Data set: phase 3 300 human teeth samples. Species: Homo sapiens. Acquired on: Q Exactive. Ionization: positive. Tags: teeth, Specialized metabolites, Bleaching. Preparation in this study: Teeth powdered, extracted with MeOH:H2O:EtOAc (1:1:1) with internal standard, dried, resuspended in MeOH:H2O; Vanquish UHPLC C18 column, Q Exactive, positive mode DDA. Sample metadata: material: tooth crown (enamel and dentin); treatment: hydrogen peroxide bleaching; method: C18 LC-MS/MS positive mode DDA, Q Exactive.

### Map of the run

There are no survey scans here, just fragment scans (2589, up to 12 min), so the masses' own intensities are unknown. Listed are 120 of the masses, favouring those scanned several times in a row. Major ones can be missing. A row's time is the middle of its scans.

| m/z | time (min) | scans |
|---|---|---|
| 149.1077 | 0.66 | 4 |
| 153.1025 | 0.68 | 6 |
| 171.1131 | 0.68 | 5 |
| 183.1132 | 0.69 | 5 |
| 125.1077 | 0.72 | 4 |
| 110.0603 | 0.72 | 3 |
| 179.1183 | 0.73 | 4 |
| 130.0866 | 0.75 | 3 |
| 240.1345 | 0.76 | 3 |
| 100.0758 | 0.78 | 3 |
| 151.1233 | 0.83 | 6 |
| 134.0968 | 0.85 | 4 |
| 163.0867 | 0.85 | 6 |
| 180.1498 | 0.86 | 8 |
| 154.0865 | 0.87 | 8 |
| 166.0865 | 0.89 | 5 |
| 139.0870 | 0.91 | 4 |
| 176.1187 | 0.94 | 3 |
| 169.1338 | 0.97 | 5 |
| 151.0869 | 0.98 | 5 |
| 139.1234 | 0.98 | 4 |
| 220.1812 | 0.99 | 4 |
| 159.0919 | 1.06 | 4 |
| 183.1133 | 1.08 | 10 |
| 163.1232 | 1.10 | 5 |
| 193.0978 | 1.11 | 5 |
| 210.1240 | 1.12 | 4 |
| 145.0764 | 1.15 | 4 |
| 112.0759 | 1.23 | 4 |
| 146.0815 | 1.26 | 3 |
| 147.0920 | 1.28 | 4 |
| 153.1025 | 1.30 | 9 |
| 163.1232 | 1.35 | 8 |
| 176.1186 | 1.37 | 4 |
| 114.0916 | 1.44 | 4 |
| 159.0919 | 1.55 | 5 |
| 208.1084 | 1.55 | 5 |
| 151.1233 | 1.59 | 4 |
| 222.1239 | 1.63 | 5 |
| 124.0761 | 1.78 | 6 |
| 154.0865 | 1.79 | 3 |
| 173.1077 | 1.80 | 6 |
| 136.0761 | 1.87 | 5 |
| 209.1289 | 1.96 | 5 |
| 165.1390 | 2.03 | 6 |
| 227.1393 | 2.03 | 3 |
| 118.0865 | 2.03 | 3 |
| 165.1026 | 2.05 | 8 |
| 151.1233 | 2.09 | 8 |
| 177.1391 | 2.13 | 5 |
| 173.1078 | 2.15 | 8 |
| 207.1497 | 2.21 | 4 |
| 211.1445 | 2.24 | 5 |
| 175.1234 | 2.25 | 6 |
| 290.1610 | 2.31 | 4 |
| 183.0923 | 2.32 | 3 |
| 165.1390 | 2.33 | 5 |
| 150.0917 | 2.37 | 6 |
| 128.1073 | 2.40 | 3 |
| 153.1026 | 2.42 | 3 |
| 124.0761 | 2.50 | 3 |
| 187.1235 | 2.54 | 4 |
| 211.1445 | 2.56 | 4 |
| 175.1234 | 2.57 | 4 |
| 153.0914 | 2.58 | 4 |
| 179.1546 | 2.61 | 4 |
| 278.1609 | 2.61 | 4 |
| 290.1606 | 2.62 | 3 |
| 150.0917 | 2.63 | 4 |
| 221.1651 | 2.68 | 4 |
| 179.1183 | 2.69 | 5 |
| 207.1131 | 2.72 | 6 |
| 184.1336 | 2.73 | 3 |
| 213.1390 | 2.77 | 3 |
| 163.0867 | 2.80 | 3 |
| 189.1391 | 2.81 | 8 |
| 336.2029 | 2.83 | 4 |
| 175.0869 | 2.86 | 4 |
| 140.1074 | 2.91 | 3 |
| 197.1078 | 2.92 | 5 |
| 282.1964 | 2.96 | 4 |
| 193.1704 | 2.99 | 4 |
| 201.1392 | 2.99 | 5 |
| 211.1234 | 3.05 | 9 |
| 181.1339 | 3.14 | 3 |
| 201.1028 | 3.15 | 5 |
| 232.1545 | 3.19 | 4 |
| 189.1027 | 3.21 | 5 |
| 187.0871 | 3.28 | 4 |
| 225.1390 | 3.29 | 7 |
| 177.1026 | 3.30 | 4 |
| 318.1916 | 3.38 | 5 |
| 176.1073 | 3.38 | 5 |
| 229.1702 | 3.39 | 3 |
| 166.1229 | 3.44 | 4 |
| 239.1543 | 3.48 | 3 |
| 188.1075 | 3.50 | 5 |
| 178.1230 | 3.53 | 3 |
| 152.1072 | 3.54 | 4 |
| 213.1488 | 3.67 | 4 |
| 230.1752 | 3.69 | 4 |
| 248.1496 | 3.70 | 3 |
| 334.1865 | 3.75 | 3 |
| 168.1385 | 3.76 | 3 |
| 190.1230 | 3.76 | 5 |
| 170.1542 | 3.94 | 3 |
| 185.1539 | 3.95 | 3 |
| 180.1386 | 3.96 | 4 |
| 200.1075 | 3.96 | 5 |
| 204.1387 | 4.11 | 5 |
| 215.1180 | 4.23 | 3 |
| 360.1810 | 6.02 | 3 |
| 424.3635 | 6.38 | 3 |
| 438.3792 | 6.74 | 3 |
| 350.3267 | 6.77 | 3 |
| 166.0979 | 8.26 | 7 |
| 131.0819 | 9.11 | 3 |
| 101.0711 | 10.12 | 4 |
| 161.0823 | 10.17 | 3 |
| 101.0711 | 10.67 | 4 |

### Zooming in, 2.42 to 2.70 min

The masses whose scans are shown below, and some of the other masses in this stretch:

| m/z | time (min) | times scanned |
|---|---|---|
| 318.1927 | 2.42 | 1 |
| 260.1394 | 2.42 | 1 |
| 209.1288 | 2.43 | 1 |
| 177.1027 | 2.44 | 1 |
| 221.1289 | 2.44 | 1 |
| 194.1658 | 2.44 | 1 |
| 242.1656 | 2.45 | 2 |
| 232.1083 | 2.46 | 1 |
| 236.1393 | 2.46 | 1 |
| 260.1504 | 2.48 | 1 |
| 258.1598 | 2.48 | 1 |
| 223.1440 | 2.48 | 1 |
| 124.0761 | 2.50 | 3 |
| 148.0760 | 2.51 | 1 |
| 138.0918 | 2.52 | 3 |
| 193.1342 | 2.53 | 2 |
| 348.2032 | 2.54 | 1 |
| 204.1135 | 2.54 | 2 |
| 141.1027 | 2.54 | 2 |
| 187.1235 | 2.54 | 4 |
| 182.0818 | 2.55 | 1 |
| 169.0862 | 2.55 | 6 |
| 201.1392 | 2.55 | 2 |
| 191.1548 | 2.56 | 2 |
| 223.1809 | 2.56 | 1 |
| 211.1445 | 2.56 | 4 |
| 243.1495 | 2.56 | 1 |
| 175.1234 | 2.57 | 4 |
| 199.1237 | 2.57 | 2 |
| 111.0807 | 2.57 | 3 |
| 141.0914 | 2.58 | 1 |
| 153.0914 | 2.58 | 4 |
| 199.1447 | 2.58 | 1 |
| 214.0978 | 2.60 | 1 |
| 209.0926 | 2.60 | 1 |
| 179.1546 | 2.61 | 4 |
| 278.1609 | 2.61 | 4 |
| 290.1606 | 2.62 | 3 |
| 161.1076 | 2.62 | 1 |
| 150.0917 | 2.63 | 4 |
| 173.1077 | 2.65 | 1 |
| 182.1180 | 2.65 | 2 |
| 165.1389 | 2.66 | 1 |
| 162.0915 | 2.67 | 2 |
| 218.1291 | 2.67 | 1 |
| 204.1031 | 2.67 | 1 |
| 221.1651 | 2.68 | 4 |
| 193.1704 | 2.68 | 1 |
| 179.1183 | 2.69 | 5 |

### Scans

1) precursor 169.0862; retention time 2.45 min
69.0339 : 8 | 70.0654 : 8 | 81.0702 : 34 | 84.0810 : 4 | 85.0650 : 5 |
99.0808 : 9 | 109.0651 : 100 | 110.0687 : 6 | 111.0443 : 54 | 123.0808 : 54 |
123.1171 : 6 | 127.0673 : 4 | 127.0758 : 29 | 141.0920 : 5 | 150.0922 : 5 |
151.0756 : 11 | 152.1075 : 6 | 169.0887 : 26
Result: Composition C9H13O3+; not identified further. Confidence 1.00.
Annotated peaks: 69.0339 = C4H5O+ (C5H8O2 lost); 81.0702 = C6H9+ (C3H4O3 lost); 85.0650 = C5H9O+ (C4H4O2 lost); 99.0808 = C6H11O+ (C3H2O2 lost); 109.0651 = C7H9O+ (C2H4O2 lost); 111.0443 = C6H7O2+ (C3H6O lost); 123.0808 = C8H11O+ (CH2O2 lost); 127.0758 = C7H11O2+ (C2H2O lost); 141.0920 = C8H13O2+ (CO lost); 151.0756 = C9H11O2+ (H2O lost)

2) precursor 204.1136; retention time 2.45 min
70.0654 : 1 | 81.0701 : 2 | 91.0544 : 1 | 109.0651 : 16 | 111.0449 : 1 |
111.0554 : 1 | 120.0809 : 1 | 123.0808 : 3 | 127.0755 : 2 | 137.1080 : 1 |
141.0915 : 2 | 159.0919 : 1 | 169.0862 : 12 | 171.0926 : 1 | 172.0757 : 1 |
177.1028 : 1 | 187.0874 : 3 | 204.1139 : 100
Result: Best ion formula, uncertain: C11H14N3O+. This scan alone may not settle the call. Confidence 0.89.
Annotated peaks: 70.0654 = C4H8N+ (C7H6N2O lost); 81.0701 = C6H9+ (C5H5N3O lost); 91.0544 = C7H7+ (C4H7N3O lost); 109.0651 = C7H9O+ (C4H5N3 lost); 111.0554 = C5H7N2O+ (C6H7N lost); 120.0809 = C8H10N+ (C3H4N2O lost); 123.0808 = C8H11O+ (C3H3N3 lost); 137.1080 = C8H13N2+ (C3HNO lost); 159.0919 = C10H11N2+ (CH3NO lost); 177.1028 = C10H13N2O+ (HCN lost); 187.0874 = C11H11N2O+ (NH3 lost); 204.1139 = C11H14N3O+ (precursor)

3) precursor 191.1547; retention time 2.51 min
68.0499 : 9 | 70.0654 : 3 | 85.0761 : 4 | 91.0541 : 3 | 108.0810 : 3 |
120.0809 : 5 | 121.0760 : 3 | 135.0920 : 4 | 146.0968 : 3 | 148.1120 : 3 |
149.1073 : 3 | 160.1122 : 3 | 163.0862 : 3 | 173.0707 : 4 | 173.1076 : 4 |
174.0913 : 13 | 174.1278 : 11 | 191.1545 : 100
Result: Best ion formula, uncertain: C12H19N2+. Confidence 0.72.
Annotated peaks: 68.0499 = C4H6N+ (C8H13N lost); 70.0654 = C4H8N+ (C8H11N lost); 85.0761 = C4H9N2+ (C8H10 lost); 91.0541 = C7H7+ (C5H12N2 lost); 108.0810 = C7H10N+ (C5H9N lost); 120.0809 = C8H10N+ (C4H9N lost); 121.0760 = C7H9N2+ (C5H10 lost); 135.0920 = C8H11N2+ (C4H8 lost); 146.0968 = C10H12N+ (C2H7N lost); 148.1120 = C10H14N+ (C2H5N lost); 149.1073 = C9H13N2+ (C3H6 lost); 160.1122 = C11H14N+ (CH5N lost); 174.1278 = C12H16N+ (NH3 lost); 191.1545 = C12H19N2+ (precursor)

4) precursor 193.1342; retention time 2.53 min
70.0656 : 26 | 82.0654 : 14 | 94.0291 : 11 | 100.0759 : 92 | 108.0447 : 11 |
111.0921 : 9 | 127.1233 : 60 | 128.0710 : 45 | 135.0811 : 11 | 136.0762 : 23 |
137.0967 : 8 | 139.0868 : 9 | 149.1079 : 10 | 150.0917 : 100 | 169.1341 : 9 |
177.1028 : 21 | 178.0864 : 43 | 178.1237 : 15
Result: Best ion formula, uncertain: C11H17N2O+. Confidence 0.88.
Annotated peaks: 70.0656 = C4H8N+ (C7H9NO lost); 82.0654 = C5H8N+ (C6H9NO lost); 94.0291 = C5H4NO+ (C6H13N lost); 100.0759 = C5H10NO+ (C6H7N lost); 108.0447 = C6H6NO+ (C5H11N lost); 111.0921 = C6H11N2+ (C5H6O lost); 127.1233 = C7H15N2+ (C4H2O lost); 135.0811 = C9H11O+ (C2H6N2 lost); 136.0762 = C8H10NO+ (C3H7N lost); 137.0967 = C9H13O+ (C2H4N2 lost); 139.0868 = C7H11N2O+ (C4H6 lost); 149.1079 = C9H13N2+ (C2H4O lost); 150.0917 = C9H12NO+ (C2H5N lost); 177.1028 = C10H13N2O+ (CH4 lost)

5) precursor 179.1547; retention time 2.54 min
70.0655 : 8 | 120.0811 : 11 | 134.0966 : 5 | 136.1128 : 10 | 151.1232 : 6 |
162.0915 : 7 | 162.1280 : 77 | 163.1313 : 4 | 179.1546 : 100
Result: C11H19N2+; most likely C11H18N2 as [M+H]+. No structure assigned. Confidence 0.84.
Annotated peaks: 70.0655 = C4H8N+ (C7H11N lost); 120.0811 = C8H10N+ (C3H9N lost); 134.0966 = C9H12N+ (C2H7N lost); 136.1128 = C9H14N+ (C2H5N lost); 151.1232 = C9H15N2+ (C2H4 lost); 162.1280 = C11H16N+ (NH3 lost); 179.1546 = C11H19N2+ (precursor)

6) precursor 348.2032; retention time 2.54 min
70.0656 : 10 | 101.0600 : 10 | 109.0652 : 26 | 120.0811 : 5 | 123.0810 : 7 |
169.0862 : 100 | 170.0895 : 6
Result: C16H30NO7+; most likely C16H26O7 as [M+NH4]+. No structure assigned. Confidence 0.79.
Annotated peaks: 101.0600 = C5H9O2+; 109.0652 = C7H9O+; 123.0810 = C8H11O+; 169.0862 = C9H13O3+ (C7H17NO4 lost)

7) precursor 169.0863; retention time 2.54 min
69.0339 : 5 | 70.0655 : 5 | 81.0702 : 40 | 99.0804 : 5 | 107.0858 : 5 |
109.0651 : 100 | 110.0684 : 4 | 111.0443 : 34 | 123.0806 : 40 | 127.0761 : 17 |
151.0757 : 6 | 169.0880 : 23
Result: Composition C9H13O3+; not identified further. Confidence 1.00.
Annotated peaks: 69.0339 = C4H5O+ (C5H8O2 lost); 81.0702 = C6H9+ (C3H4O3 lost); 99.0804 = C6H11O+ (C3H2O2 lost); 107.0858 = C8H11+ (CH2O3 lost); 109.0651 = C7H9O+ (C2H4O2 lost); 111.0443 = C6H7O2+ (C3H6O lost); 123.0806 = C8H11O+ (CH2O2 lost); 127.0761 = C7H11O2+ (C2H2O lost); 151.0757 = C9H11O2+ (H2O lost); 169.0880 = C9H13O3+ (precursor)

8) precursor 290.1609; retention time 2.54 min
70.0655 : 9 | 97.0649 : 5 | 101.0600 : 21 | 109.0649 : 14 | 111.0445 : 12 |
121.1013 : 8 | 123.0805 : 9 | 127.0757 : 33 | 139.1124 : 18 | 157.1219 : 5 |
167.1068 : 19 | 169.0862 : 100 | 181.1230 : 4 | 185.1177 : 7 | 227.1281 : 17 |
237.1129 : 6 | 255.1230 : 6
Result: C13H24NO6+; most likely C13H20O6 as [M+NH4]+. No structure assigned. Confidence 0.91.
Annotated peaks: 97.0649 = C6H9O+ (C7H15NO5 lost); 101.0600 = C5H9O2+ (C8H15NO4 lost); 109.0649 = C7H9O+ (C6H15NO5 lost); 111.0445 = C6H7O2+ (C7H17NO4 lost); 121.1013 = C9H13+ (C4H11NO6 lost); 123.0805 = C8H11O+ (C5H13NO5 lost); 127.0757 = C7H11O2+ (C6H13NO4 lost); 139.1124 = C9H15O+ (C4H9NO5 lost); 157.1219 = C9H17O2+ (C4H7NO4 lost); 167.1068 = C10H15O2+ (C3H9NO4 lost); 169.0862 = C9H13O3+ (C4H11NO3 lost); 181.1230 = C11H17O2+ (C2H7NO4 lost); 185.1177 = C10H17O3+ (C3H7NO3 lost); 227.1281 = C12H19O4+ (CH5NO2 lost); 237.1129 = C13H17O4+ (2 H2O + NH3 lost); 255.1230 = C13H19O5+ (H2O + NH3 lost)
Structure candidates for C13H20O6 [M+NH4]+, most likely first: 5% 6,8-dioxotridecanedioic acid, O=C(O)CCCCC(=O)CC(=O)CCCCC(=O)O; 3% CCC1CC(=O)OC(C)CC(=O)OC(C)CC(=O)O1; 3% CC(C)(CC(=O)CC(=O)CC(C)(C)C(=O)O)C(=O)O (in silico); 89% none of these

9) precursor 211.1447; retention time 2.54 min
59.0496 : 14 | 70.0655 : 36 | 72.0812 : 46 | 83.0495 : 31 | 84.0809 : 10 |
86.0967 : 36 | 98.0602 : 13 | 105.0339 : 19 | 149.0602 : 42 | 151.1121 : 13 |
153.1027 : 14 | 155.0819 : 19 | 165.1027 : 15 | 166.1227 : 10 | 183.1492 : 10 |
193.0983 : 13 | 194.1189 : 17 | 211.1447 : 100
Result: C11H19N2O2+; most likely C11H18N2O2 as [M+H]+. No structure assigned. Confidence 0.91.
Annotated peaks: 59.0496 = C3H7O+ (C8H12N2O lost); 70.0655 = C4H8N+ (C7H11NO2 lost); 72.0812 = C4H10N+ (C7H9NO2 lost); 83.0495 = C5H7O+ (C6H12N2O lost); 84.0809 = C5H10N+ (C6H9NO2 lost); 86.0967 = C5H12N+ (C6H7NO2 lost); 98.0602 = C5H8NO+ (C6H11NO lost); 105.0339 = C7H5O+; 151.1121 = C10H15O+ (CH4N2O lost); 153.1027 = C8H13N2O+ (C3H6O lost); 155.0819 = C7H11N2O2+ (C4H8 lost); 165.1027 = C9H13N2O+ (C2H6O lost); 166.1227 = C10H16NO+ (CH3NO lost); 183.1492 = C10H19N2O+ (CO lost); 194.1189 = C11H16NO2+ (NH3 lost); 211.1447 = C11H19N2O2+ (precursor)

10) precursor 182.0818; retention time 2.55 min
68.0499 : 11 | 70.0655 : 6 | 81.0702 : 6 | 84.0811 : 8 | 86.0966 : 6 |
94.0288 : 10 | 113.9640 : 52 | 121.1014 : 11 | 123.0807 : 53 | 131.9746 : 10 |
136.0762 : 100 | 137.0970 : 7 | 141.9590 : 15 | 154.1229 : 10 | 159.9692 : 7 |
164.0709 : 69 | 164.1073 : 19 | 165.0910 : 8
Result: C9H12NO3+; most likely C9H11NO3 as [M+H]+. No structure assigned. Confidence 0.85.
Annotated peaks: 68.0499 = C4H6N+ (C5H6O3 lost); 70.0655 = C4H8N+ (C5H4O3 lost); 81.0702 = C6H9+ (C3H3NO3 lost); 84.0811 = C5H10N+ (C4H2O3 lost); 94.0288 = C5H4NO+ (C4H8O2 lost); 123.0807 = C8H11O+ (CHNO2 lost); 136.0762 = C8H10NO+ (CH2O2 lost); 164.0709 = C9H10NO2+ (H2O lost)

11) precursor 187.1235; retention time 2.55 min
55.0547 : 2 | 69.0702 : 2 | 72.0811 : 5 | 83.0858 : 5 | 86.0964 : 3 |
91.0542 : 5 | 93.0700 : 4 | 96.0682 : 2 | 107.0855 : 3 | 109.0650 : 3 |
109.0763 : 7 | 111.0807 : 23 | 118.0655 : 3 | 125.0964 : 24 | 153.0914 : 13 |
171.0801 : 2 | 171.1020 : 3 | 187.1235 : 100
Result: Best ion formula, uncertain: C12H15N2+. This spectrum alone may not be enough to confirm it.

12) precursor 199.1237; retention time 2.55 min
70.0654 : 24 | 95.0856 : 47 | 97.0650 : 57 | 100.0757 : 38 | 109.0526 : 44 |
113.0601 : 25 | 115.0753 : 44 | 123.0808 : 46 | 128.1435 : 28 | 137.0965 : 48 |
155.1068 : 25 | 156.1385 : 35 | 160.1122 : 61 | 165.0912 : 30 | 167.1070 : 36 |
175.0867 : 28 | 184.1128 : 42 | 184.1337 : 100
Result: Best ion formula, uncertain: C13H15N2+. This ion alone may not settle the call. Some main peaks are unassigned, so the spectrum may be mixed.

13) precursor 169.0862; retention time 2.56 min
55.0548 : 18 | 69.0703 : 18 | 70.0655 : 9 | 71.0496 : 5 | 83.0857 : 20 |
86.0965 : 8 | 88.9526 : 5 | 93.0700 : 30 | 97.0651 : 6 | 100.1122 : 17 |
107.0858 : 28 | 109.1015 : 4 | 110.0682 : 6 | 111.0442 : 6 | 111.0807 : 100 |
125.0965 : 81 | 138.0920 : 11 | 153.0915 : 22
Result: Composition C9H13O3+; not identified further. Confidence 1.00.
Annotated peaks: 55.0548 = C4H7+ (C5H6O3 lost); 69.0703 = C5H9+ (C4H4O3 lost); 71.0496 = C4H7O+ (C5H6O2 lost); 83.0857 = C6H11+ (C3H2O3 lost); 93.0700 = C7H9+ (C2H4O3 lost); 97.0651 = C6H9O+ (C3H4O2 lost); 107.0858 = C8H11+ (CH2O3 lost); 111.0442 = C6H7O2+ (C3H6O lost); 111.0807 = C7H11O+ (C2H2O2 lost); 125.0965 = C8H13O+ (CO2 lost)

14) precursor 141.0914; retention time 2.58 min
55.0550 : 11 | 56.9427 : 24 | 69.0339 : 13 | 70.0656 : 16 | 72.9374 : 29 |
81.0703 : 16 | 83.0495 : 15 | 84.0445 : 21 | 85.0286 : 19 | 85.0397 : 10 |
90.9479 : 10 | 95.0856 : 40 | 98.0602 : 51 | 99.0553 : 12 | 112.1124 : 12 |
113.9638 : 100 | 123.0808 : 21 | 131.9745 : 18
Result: Losses from the precursor: H2O to 123.0808, CH2O2 to 95.0856, C4H8 to 85.0286, C2H4O2 to 81.0703. Small ions: 123.0808 C8H11O+, 99.0553 C4H7N2O+, 98.0602 C5H8NO+, 95.0856 C7H11+, 85.0397 C3H5N2O+, 85.0286 C4H5O2+, 84.0445 C4H6NO+, 83.0495 C5H7O+, 81.0703 C6H9+, 70.0656 C4H8N+, 69.0339 C4H5O+, 55.0550 C4H7+. Often a marker: 84.0445 (glutamate or glutamine fragment), 70.0656 (proline immonium); isomers are possible.

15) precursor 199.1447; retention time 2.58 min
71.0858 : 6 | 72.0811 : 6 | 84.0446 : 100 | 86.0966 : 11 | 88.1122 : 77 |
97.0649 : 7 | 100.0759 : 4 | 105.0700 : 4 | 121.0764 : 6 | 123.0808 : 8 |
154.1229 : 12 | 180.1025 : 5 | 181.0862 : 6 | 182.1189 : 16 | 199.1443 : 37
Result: Composition C10H19N2O2+; not identified further. Confidence 0.99. Likely class: Carboxylic acids and derivatives.
Annotated peaks: 71.0858 = C5H11+ (C5H8N2O2 lost); 72.0811 = C4H10N+ (C6H9NO2 lost); 84.0446 = C4H6NO+ (C6H13NO lost); 86.0966 = C5H12N+ (C5H7NO2 lost); 88.1122 = C5H14N+ (C5H5NO2 lost); 97.0649 = C6H9O+ (C4H10N2O lost); 100.0759 = C5H10NO+ (C5H9NO lost); 105.0700 = C8H9+; 121.0764 = C7H9N2+; 123.0808 = C8H11O+ (C2H8N2O lost); 154.1229 = C9H16NO+ (CH3NO lost); 182.1189 = C10H16NO2+ (NH3 lost); 199.1443 = C10H19N2O2+ (precursor)

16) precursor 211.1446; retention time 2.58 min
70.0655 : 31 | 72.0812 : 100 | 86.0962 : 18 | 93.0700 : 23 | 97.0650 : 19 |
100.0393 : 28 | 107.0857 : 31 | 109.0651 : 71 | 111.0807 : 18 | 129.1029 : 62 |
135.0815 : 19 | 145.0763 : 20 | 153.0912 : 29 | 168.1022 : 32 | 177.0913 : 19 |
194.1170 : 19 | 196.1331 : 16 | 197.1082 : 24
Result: Composition C11H19N2O2+; not identified further. Confidence 0.91.
Annotated peaks: 70.0655 = C4H8N+ (C7H11NO2 lost); 72.0812 = C4H10N+ (C7H9NO2 lost); 86.0962 = C5H12N+ (C6H7NO2 lost); 93.0700 = C7H9+ (C4H10N2O2 lost); 97.0650 = C6H9O+ (C5H10N2O lost); 100.0393 = C4H6NO2+ (C7H13N lost); 107.0857 = C8H11+ (C3H8N2O2 lost); 109.0651 = C7H9O+ (C4H10N2O lost); 111.0807 = C7H11O+ (C4H8N2O lost); 129.1029 = C6H13N2O+ (C5H6O lost); 135.0815 = C9H11O+ (C2H8N2O lost); 145.0763 = C9H9N2+; 153.0912 = C9H13O2+ (C2H6N2 lost); 168.1022 = C9H14NO2+ (C2H5N lost)

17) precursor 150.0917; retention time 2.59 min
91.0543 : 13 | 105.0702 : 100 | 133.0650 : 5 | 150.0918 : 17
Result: Composition C9H12NO+; not identified further. Confidence 1.00. Likely class: Benzene and substituted derivatives.
Annotated peaks: 91.0543 = C7H7+ (C2H5NO lost); 105.0702 = C8H9+ (CH3NO lost); 133.0650 = C9H9O+ (NH3 lost); 150.0918 = C9H12NO+ (precursor)

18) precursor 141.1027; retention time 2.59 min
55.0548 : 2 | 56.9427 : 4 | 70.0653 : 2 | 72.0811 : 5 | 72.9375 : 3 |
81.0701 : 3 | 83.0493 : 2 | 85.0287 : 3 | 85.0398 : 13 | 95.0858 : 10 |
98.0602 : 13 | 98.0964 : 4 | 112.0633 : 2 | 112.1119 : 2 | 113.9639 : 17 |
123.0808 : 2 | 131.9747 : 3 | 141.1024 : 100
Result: C7H13N2O+; most likely C7H12N2O as [M+H]+. No structure assigned. Confidence 0.80.
Annotated peaks: 55.0548 = C4H7+ (C3H6N2O lost); 70.0653 = C4H8N+ (C3H5NO lost); 72.0811 = C4H10N+ (C3H3NO lost); 81.0701 = C6H9+ (CH4N2O lost); 83.0493 = C5H7O+ (C2H6N2 lost); 85.0398 = C3H5N2O+ (C4H8 lost); 98.0602 = C5H8NO+ (C2H5N lost); 98.0964 = C6H12N+ (HNCO lost); 141.1024 = C7H13N2O+ (precursor)

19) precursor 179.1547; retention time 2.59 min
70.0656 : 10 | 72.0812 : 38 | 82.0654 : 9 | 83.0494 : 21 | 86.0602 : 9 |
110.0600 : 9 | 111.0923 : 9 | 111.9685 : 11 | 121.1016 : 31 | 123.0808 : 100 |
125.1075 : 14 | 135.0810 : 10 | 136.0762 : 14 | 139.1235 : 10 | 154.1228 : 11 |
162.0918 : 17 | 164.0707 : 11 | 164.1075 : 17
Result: Composition C11H19N2+; not identified further. This scan alone may not settle the call. Some main peaks are unassigned, so the spectrum may be mixed.

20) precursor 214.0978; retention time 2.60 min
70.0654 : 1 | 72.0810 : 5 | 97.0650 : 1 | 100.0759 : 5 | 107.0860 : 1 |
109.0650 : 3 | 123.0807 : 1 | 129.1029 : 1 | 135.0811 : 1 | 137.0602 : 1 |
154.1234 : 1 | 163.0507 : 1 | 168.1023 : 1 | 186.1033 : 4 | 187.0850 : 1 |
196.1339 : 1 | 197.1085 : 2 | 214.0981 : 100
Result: Best ion formula, uncertain: C12H12N3O+. This ion alone may not settle the call.

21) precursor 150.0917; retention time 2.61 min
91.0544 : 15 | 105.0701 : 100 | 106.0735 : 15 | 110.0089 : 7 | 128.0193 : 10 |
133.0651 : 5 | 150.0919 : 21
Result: Composition C9H12NO+; not identified further. Confidence 1.00. Likely class: Benzene and substituted derivatives.
Annotated peaks: 91.0544 = C7H7+ (C2H5NO lost); 105.0701 = C8H9+ (CH3NO lost); 133.0651 = C9H9O+ (NH3 lost); 150.0919 = C9H12NO+ (precursor)

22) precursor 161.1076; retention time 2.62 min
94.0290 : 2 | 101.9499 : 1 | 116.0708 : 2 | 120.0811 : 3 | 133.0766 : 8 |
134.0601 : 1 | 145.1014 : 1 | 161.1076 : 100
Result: Composition C10H13N2+; not identified further. Confidence 0.99.
Annotated peaks: 120.0811 = C8H10N+ (C2H3N lost); 133.0766 = C8H9N2+ (C2H4 lost); 161.1076 = C10H13N2+ (precursor)

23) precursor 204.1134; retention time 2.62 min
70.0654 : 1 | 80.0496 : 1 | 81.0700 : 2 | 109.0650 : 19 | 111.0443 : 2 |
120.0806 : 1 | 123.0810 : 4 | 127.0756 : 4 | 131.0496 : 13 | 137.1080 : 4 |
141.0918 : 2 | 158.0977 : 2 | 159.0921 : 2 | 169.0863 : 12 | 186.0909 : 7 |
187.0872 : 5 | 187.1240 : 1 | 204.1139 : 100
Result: Composition C11H14N3O+; not identified further. Confidence 0.91.
Annotated peaks: 70.0654 = C4H8N+ (C7H6N2O lost); 80.0496 = C5H6N+ (C6H8N2O lost); 81.0700 = C6H9+ (C5H5N3O lost); 109.0650 = C7H9O+ (C4H5N3 lost); 120.0806 = C8H10N+ (C3H4N2O lost); 123.0810 = C8H11O+ (C3H3N3 lost); 131.0496 = C9H7O+ (C2H7N3 lost); 137.1080 = C8H13N2+ (C3HNO lost); 159.0921 = C10H11N2+ (CH3NO lost); 187.0872 = C11H11N2O+ (NH3 lost); 204.1139 = C11H14N3O+ (precursor)

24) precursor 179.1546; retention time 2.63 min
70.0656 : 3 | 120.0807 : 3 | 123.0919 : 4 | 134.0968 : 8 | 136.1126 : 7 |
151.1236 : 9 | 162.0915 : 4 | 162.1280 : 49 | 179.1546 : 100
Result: C11H19N2+; most likely C11H18N2 as [M+H]+. No structure assigned. Confidence 0.76.
Annotated peaks: 70.0656 = C4H8N+ (C7H11N lost); 120.0807 = C8H10N+ (C3H9N lost); 123.0919 = C7H11N2+ (C4H8 lost); 134.0968 = C9H12N+ (C2H7N lost); 136.1126 = C9H14N+ (C2H5N lost); 151.1236 = C9H15N2+ (C2H4 lost); 162.1280 = C11H16N+ (NH3 lost); 179.1546 = C11H19N2+ (precursor)

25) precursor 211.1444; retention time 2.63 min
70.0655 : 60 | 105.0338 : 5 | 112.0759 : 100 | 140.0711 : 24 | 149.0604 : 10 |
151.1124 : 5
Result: C11H19N2O2+; most likely C11H18N2O2 as [M+H]+. No structure assigned. Confidence 0.95. Likely class: Carboxylic acids and derivatives.
Annotated peaks: 70.0655 = C4H8N+ (C7H11NO2 lost); 105.0338 = C7H5O+; 112.0759 = C6H10NO+ (C5H9NO lost); 140.0711 = C7H10NO2+ (C4H9N lost); 151.1124 = C10H15O+ (CH4N2O lost)

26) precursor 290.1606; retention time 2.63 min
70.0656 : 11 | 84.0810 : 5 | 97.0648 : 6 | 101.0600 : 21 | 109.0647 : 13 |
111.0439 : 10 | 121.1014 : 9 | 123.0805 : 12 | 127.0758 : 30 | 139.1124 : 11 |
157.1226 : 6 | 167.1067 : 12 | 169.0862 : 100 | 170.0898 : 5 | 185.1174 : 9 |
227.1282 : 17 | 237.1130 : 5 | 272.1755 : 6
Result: Composition C13H24NO6+; not identified further. Confidence 0.99.
Annotated peaks: 97.0648 = C6H9O+ (C7H15NO5 lost); 101.0600 = C5H9O2+ (C8H15NO4 lost); 109.0647 = C7H9O+ (C6H15NO5 lost); 111.0439 = C6H7O2+ (C7H17NO4 lost); 121.1014 = C9H13+ (C4H11NO6 lost); 123.0805 = C8H11O+ (C5H13NO5 lost); 127.0758 = C7H11O2+ (C6H13NO4 lost); 139.1124 = C9H15O+ (C4H9NO5 lost); 157.1226 = C9H17O2+ (C4H7NO4 lost); 167.1067 = C10H15O2+ (C3H9NO4 lost); 169.0862 = C9H13O3+ (C4H11NO3 lost); 185.1174 = C10H17O3+ (C3H7NO3 lost); 227.1282 = C12H19O4+ (CH5NO2 lost); 237.1130 = C13H17O4+ (2 H2O + NH3 lost)

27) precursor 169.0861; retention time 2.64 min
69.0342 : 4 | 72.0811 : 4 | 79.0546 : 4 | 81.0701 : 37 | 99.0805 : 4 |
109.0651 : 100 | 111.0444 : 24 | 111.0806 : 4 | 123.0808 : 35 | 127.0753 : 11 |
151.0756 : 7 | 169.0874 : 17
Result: Composition C9H13O3+; not identified further. Confidence 1.00.
Annotated peaks: 69.0342 = C4H5O+ (C5H8O2 lost); 79.0546 = C6H7+ (C3H6O3 lost); 81.0701 = C6H9+ (C3H4O3 lost); 99.0805 = C6H11O+ (C3H2O2 lost); 109.0651 = C7H9O+ (C2H4O2 lost); 111.0444 = C6H7O2+ (C3H6O lost); 111.0806 = C7H11O+ (C2H2O2 lost); 123.0808 = C8H11O+ (CH2O2 lost); 127.0753 = C7H11O2+ (C2H2O lost); 151.0756 = C9H11O2+ (H2O lost); 169.0874 = C9H13O3+ (precursor)

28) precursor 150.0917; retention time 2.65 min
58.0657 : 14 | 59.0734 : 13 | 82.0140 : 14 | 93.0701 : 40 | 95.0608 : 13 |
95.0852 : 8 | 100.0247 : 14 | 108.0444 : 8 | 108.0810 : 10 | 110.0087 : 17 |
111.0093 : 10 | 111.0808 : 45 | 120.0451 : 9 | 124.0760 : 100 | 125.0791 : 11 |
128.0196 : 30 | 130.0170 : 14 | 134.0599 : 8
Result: Composition C9H12NO+; not identified further. Confidence 0.91.
Annotated peaks: 58.0657 = C3H8N+ (C6H4O lost); 93.0701 = C7H9+ (C2H3NO lost); 95.0852 = C7H11+ (C2HNO lost); 108.0444 = C6H6NO+ (C3H6 lost); 108.0810 = C7H10N+ (C2H2O lost); 111.0808 = C7H11O+ (C2HN lost); 120.0451 = C7H6NO+ (C2H6 lost); 124.0760 = C7H10NO+ (C2H2 lost); 134.0599 = C8H8NO+ (CH4 lost)

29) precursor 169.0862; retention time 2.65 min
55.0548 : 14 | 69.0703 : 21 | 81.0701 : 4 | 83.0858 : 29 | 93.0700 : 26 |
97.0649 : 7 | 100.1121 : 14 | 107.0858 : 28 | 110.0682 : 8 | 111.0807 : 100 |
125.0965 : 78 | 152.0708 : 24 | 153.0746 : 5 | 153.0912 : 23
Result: Composition C9H13O3+; not identified further. Confidence 1.00.
Annotated peaks: 55.0548 = C4H7+ (C5H6O3 lost); 69.0703 = C5H9+ (C4H4O3 lost); 81.0701 = C6H9+ (C3H4O3 lost); 83.0858 = C6H11+ (C3H2O3 lost); 93.0700 = C7H9+ (C2H4O3 lost); 97.0649 = C6H9O+ (C3H4O2 lost); 107.0858 = C8H11+ (CH2O3 lost); 111.0807 = C7H11O+ (C2H2O2 lost); 125.0965 = C8H13O+ (CO2 lost)

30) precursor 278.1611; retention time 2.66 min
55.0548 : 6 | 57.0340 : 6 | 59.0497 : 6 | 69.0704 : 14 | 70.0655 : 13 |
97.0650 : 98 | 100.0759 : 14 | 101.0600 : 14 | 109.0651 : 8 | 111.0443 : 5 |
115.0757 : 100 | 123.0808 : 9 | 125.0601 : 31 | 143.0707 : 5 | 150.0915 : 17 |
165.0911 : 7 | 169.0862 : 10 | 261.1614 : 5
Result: C12H24NO6+; most likely C12H20O6 as [M+NH4]+. No structure assigned. Confidence 0.90.
Annotated peaks: 55.0548 = C4H7+; 57.0340 = C3H5O+; 59.0497 = C3H7O+; 69.0704 = C5H9+; 97.0650 = C6H9O+ (C6H15NO5 lost); 101.0600 = C5H9O2+ (C7H15NO4 lost); 109.0651 = C7H9O+; 111.0443 = C6H7O2+; 115.0757 = C6H11O2+ (C6H13NO4 lost); 123.0808 = C8H11O+; 125.0601 = C7H9O2+; 143.0707 = C7H11O3+ (C5H13NO3 lost); 150.0915 = C9H12NO+; 165.0911 = C10H13O2+; 169.0862 = C9H13O3+

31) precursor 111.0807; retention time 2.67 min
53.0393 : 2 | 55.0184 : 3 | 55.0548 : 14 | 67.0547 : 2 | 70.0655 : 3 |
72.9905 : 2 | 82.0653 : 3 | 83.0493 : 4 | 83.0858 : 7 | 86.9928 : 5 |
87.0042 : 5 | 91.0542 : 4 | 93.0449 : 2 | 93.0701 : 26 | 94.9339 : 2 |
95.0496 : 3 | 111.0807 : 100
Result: The ion is best explained as C7H11O+.
Annotated peaks: 53.0393 = C4H5+ (C3H6O lost); 55.0184 = C3H3O+ (C4H8 lost); 55.0548 = C4H7+ (C3H4O lost); 67.0547 = C5H7+ (C2H4O lost); 83.0493 = C5H7O+ (C2H4 lost); 83.0858 = C6H11+ (CO lost); 93.0701 = C7H9+ (H2O lost); 95.0496 = C6H7O+ (CH4 lost); 111.0807 = C7H11O+ (precursor)

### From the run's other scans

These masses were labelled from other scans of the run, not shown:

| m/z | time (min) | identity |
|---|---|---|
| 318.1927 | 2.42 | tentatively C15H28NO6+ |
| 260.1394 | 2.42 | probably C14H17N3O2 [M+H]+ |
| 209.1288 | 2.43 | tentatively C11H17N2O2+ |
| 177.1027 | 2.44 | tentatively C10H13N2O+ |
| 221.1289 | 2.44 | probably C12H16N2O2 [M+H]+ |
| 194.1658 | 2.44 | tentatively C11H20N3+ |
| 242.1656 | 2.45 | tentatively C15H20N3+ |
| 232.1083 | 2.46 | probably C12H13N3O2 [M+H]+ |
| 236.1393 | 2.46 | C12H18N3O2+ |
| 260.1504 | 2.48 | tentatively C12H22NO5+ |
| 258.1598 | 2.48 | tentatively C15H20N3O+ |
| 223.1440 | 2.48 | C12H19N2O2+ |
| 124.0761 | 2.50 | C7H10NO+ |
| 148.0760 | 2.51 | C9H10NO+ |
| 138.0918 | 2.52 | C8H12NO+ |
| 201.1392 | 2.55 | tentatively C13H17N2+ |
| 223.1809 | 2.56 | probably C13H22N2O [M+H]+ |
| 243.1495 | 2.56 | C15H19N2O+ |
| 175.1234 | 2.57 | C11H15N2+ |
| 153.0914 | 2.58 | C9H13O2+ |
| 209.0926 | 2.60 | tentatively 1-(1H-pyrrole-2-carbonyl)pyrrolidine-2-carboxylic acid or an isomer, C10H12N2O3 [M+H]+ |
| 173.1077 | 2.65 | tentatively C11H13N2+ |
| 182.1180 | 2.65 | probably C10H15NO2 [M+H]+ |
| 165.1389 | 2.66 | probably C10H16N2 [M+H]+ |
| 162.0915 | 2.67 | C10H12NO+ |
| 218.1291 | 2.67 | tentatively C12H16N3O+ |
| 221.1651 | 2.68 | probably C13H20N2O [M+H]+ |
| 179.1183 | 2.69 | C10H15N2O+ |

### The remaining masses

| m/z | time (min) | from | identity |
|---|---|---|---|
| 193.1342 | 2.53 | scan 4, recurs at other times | tentatively C11H17N2O+ (perhaps background, or a peak's tail) |
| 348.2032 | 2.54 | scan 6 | probably C16H26O7 [M+NH4]+ |
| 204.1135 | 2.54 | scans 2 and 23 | tentatively C11H14N3O+ |
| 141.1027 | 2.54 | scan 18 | probably C7H12N2O [M+H]+ |
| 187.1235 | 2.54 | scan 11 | tentatively C12H15N2+ |
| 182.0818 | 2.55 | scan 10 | probably C9H11NO3 [M+H]+ |
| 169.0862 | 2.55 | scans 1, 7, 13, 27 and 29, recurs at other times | C9H13O3+ (perhaps background, or a peak's tail) |
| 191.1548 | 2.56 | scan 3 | tentatively C12H19N2+ |
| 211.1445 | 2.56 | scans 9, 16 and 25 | probably C11H18N2O2 [M+H]+ |
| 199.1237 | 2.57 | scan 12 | tentatively C13H15N2+ (the spectrum may be mixed) |
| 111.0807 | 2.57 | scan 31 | C7H11O+ |
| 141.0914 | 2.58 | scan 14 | unlabelled |
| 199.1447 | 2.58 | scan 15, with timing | probably [M+NH4]+ of the molecule that gives 182.1180 (C10H15NO2) |
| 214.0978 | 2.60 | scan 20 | tentatively C12H12N3O+ |
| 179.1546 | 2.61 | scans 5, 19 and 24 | probably C11H18N2 [M+H]+ |
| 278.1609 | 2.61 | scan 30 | probably C12H20O6 [M+NH4]+ |
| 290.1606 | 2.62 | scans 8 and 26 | probably C13H20O6 [M+NH4]+ |
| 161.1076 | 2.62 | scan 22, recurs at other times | C10H13N2+ (perhaps background, or a peak's tail) |
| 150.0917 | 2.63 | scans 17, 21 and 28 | C9H12NO+ |
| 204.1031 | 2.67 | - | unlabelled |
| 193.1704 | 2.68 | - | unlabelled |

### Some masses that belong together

- At 2.65 min, 2 masses probably come from one molecule, C10H15NO2: 182.1180 [M+H]+ and 199.1447 [M+NH4]+.